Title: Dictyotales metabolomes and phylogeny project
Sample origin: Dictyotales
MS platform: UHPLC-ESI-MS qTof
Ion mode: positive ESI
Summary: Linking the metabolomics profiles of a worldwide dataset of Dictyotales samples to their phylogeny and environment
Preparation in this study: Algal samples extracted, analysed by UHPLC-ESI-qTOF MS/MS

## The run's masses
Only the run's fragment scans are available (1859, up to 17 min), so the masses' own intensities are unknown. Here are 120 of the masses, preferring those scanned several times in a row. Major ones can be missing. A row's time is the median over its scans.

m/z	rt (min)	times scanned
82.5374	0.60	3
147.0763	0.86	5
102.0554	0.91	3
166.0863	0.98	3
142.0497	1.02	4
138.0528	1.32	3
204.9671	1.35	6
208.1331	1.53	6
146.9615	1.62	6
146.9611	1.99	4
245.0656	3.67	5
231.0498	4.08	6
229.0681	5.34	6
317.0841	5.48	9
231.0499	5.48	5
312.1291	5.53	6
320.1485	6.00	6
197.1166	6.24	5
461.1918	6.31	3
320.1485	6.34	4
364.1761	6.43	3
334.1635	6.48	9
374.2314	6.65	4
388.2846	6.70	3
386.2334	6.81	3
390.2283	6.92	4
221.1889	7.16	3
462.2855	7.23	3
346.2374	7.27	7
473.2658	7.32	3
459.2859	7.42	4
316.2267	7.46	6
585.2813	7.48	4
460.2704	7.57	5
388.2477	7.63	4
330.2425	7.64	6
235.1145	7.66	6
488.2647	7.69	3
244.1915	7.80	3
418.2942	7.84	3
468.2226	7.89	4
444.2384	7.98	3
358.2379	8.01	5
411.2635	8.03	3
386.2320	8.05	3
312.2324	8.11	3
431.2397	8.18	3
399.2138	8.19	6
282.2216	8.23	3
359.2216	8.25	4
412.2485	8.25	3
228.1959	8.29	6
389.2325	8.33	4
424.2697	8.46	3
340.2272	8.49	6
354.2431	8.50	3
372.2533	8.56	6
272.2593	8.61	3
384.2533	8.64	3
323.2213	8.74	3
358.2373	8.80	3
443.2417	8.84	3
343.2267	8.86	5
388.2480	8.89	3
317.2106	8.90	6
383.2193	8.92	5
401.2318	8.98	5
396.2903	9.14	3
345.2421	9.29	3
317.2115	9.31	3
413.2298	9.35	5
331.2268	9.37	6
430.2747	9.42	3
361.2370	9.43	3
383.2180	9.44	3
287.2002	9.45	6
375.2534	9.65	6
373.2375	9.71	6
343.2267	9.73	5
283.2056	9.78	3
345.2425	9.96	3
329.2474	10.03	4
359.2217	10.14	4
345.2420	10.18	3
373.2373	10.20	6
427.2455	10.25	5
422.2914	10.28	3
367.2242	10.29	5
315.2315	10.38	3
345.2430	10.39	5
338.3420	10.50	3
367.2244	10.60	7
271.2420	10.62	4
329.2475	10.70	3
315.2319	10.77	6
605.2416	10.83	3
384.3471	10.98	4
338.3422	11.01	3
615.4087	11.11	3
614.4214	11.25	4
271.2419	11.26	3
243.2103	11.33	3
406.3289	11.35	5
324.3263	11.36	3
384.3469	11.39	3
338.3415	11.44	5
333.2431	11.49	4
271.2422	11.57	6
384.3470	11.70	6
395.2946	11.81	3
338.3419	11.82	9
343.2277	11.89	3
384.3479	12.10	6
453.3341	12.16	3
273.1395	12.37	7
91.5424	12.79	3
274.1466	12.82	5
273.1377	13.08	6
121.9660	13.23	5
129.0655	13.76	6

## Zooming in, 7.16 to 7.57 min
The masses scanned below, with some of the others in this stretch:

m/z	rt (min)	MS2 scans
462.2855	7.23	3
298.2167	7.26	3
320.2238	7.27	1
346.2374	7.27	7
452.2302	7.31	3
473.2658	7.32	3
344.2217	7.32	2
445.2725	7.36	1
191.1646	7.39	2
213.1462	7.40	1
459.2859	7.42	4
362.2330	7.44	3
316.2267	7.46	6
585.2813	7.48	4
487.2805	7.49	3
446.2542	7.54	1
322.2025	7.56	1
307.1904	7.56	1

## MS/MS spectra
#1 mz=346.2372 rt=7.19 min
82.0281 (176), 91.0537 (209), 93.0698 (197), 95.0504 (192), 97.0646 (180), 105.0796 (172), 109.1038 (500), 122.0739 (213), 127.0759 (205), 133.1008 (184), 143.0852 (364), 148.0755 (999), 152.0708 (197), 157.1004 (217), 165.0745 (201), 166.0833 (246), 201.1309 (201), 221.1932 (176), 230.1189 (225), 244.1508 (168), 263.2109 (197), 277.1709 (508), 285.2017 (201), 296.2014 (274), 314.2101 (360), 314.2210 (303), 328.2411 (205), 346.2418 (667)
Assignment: By mass alone: 157.1004 C12H13+, 152.0708 C8H10NO2+, 143.0852 C11H11+, 133.1008 C10H13+, 127.0759 C7H11O2+, 93.0698 C7H9+, 91.0537 C7H7+, 82.0281 C4H4NO+.

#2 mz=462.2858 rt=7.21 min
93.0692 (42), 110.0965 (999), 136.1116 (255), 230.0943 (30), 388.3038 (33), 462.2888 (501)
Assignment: By mass alone: 136.1116 C9H14N+, 110.0965 C7H12N+.

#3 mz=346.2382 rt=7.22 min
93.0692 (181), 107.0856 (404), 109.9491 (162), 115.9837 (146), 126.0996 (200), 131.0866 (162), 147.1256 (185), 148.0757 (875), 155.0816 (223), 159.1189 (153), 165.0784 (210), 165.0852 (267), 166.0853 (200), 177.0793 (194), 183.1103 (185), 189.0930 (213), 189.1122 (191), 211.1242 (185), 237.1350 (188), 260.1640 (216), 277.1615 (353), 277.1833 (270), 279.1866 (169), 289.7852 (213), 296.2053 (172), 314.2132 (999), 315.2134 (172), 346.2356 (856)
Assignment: The ion is C21H32NO3+. A better scan would help confirm this.

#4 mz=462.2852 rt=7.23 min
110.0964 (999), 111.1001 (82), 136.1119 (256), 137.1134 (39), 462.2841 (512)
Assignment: By mass alone: 136.1119 C9H14N+, 110.0964 C7H12N+.

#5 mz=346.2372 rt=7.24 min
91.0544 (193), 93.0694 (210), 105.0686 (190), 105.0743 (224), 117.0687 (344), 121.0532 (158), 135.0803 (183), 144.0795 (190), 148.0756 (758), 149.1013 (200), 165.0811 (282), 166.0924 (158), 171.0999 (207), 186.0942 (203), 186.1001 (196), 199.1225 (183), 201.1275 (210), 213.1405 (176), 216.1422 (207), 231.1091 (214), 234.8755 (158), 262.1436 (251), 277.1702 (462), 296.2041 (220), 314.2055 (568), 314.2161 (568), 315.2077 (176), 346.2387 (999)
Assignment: The ion is C21H32NO3+. Much of the strong signal is not assigned to this ion.

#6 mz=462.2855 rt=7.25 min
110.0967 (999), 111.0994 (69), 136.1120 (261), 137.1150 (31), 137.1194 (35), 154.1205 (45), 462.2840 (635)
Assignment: By mass alone: 136.1120 C9H14N+, 110.0967 C7H12N+.

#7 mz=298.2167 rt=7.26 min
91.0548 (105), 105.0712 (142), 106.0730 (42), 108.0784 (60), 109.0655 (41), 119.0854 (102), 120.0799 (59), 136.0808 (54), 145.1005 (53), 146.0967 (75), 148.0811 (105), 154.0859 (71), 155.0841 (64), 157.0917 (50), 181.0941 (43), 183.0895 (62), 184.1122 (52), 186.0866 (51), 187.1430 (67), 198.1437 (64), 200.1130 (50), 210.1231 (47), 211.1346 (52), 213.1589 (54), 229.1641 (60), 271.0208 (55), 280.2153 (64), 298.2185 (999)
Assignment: Ion formula probably C20H28NO+. Another ion of the same compound would help confirm this.

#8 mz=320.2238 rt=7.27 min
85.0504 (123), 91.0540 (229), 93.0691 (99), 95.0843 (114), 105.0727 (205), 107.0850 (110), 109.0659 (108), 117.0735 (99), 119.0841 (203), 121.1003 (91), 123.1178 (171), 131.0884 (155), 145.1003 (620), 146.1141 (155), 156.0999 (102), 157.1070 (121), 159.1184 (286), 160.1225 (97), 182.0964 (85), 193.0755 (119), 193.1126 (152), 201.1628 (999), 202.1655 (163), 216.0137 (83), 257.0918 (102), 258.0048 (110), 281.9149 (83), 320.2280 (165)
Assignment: Tentative formulas, best first: C16H34NO3S+, score 0.10. By mass alone: 107.0850 C8H11+, 93.0691 C7H9+, 91.0540 C7H7+.

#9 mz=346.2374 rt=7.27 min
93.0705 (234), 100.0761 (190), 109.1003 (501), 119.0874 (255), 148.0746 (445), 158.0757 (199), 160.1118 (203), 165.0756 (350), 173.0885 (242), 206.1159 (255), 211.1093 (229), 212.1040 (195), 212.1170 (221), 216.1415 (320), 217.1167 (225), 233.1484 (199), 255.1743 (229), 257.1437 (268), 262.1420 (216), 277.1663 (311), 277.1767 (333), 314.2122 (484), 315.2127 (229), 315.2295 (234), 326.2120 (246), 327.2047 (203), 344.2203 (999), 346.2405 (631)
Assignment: Tentative formulas, best first: C21H32NO3+, score 0.49. Losses from the precursor: CH4O to 314.2122, C3H9NO2 to 255.1743. By mass alone: 160.1118 C11H14N+, 109.1003 C8H13+, 100.0761 C5H10NO+, 93.0705 C7H9+.

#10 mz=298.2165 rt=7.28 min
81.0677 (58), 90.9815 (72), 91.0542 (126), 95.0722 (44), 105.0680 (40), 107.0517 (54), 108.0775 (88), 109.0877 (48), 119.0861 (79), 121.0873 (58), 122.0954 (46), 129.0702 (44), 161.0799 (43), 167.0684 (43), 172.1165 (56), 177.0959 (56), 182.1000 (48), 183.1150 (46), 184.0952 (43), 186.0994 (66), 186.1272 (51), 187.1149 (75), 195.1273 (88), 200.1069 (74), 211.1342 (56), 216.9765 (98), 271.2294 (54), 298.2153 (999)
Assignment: Ion formula probably C20H28NO+.

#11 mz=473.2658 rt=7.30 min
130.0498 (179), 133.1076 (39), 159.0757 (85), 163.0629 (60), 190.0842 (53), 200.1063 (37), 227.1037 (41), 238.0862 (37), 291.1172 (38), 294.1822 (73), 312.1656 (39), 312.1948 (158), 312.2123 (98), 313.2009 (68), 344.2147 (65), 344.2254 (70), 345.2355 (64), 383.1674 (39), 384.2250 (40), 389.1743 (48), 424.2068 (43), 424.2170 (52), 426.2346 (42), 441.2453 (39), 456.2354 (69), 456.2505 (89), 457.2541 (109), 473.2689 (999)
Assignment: Losses from the precursor: C5H7NO3 to 344.2254. By mass alone: 159.0757 C6H11N2O3+, 130.0498 C5H8NO3+.

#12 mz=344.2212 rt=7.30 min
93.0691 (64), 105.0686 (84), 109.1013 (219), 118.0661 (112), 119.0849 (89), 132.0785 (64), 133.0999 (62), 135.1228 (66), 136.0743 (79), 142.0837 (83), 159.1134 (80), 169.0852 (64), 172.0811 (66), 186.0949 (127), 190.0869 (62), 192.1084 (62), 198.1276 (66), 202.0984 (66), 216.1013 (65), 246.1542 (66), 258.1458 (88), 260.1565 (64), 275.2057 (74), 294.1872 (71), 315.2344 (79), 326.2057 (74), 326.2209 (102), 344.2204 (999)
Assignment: The ion is C21H30NO3+.

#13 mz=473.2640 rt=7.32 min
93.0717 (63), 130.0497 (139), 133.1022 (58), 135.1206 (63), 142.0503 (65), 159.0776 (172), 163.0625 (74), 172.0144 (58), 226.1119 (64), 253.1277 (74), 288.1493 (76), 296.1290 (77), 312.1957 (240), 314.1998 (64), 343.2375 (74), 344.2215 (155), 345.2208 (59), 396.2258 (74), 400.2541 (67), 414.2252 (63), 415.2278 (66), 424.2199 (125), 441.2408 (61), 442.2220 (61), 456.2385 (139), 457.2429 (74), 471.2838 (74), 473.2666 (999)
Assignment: Losses from the precursor: NH3 to 456.2385, CH5N to 442.2220, C5H7NO3 to 344.2215. By mass alone: 142.0503 C6H8NO3+, 130.0497 C5H8NO3+.

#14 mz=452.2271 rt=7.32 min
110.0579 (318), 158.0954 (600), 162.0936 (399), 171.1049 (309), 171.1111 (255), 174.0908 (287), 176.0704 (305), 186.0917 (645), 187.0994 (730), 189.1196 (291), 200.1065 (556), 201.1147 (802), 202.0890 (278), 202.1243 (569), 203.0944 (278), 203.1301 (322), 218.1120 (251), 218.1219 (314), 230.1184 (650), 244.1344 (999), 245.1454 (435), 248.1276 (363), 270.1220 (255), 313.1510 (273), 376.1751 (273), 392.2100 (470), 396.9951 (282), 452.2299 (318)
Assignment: C23H34NO8+; most likely C23H33NO8 as [M+H]+. No structure assigned.
Peak assignments: m/z 452.2299 C23H34NO8+ (precursor); m/z 376.1751 C20H26NO6+; m/z 313.1510 C15H23NO6+•; m/z 248.1276 C14H18NO3+; m/z 244.1344 C15H18NO2+; m/z 230.1184 C14H16NO2+; m/z 203.1301 C13H17NO+•; m/z 203.0944 C12H13NO2+•; m/z 201.1147 C13H15NO+•; m/z 200.1065 C13H14NO+; m/z 187.0994 C12H13NO+•; m/z 186.0917 C12H12NO+; m/z 176.0704 C10H10NO2+; m/z 174.0908 C11H12NO+; m/z 171.1049 C12H13N+•
Ranked candidates for C23H33NO8 [M+H]+: Sanfetrinem cilexetil, COC1CCCC2C1=C(C(=O)OC(C)OC(=O)OC1CCCCC1)N1C(=O)C(C(C)O)C21 50%; COc1ccc(C2OCC3OC(OC4C(O)CNC24)C(OC(=O)CCC(C)C)C3O)cc1 5%; something else 45%

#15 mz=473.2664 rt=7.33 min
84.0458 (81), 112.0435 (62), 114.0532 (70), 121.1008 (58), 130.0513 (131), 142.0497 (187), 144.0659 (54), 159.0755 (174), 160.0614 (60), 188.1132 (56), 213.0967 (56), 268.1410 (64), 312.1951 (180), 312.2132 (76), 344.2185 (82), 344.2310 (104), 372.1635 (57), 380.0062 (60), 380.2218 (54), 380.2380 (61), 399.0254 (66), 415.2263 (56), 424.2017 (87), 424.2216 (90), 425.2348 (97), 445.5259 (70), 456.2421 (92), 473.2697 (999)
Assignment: Losses from the precursor: NH3 to 456.2421. By mass alone: 159.0755 C6H11N2O3+, 144.0659 C6H10NO3+, 142.0497 C6H8NO3+, 121.1008 C9H13+.

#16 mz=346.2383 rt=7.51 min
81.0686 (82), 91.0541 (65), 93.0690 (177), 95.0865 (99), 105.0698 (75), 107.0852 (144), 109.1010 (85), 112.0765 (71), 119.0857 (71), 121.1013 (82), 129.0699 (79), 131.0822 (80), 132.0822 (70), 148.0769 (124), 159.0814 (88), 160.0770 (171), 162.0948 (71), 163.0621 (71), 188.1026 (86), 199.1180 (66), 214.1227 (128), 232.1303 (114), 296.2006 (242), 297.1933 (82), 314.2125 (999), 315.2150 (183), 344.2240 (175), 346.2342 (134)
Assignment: C21H32NO3+; most likely C21H31NO3 as [M+H]+. No structure assigned. A better scan would help confirm this.
Peak assignments: m/z 346.2342 C21H32NO3+ (precursor); m/z 314.2125 C20H28NO2+; m/z 296.2006 C20H26NO+; m/z 214.1227 C14H16NO+; m/z 159.0814 C11H11O+; m/z 129.0699 C10H9+; m/z 121.1013 C9H13+; m/z 119.0857 C9H11+; m/z 112.0765 C6H10NO+; m/z 109.1010 C8H13+; m/z 107.0852 C8H11+; m/z 105.0698 C8H9+; m/z 95.0865 C7H11+; m/z 93.0690 C7H9+; m/z 91.0541 C7H7+
Ranked candidates for C21H31NO3 [M+H]+: COC(=O)C1CCC2C3CCC4N(C)C(=O)C=CC4(C)C3CCC12C 26%; COC(=O)C1CCC2C3CC=C4N(C)C(=O)CCC4(C)C3CCC12C 3%; something else 71%

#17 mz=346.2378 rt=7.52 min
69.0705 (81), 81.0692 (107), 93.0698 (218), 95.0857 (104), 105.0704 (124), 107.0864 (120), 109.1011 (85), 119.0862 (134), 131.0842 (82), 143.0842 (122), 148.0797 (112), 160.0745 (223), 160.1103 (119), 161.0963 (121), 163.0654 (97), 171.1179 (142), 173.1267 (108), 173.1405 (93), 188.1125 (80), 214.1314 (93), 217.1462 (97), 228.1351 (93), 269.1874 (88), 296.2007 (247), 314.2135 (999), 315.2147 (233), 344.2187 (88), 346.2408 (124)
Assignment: Ion formula probably C21H32NO3+.

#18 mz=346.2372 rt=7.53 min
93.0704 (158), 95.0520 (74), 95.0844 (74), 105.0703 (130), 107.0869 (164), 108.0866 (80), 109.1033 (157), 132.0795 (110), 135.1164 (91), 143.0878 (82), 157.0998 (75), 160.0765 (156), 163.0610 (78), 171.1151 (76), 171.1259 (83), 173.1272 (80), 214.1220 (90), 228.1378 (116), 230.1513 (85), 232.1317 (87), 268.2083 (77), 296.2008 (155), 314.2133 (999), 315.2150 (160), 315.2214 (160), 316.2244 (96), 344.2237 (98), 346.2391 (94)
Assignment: C21H32NO3+; most likely C21H31NO3 as [M+H]+. No structure assigned.

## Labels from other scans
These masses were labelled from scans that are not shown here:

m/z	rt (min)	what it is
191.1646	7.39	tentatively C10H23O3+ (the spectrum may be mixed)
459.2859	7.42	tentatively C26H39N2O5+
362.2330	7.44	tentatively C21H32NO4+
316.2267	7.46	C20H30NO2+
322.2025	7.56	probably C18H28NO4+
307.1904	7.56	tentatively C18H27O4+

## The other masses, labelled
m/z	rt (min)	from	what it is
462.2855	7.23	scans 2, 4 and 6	not assigned
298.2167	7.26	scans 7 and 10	tentatively C20H28NO+
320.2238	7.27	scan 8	not assigned
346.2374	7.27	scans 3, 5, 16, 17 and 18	probably C21H31NO3 [M+H]+
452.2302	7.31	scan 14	probably C23H33NO8 [M+H]+
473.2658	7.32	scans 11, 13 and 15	not assigned
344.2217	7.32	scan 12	probably C21H30NO3+
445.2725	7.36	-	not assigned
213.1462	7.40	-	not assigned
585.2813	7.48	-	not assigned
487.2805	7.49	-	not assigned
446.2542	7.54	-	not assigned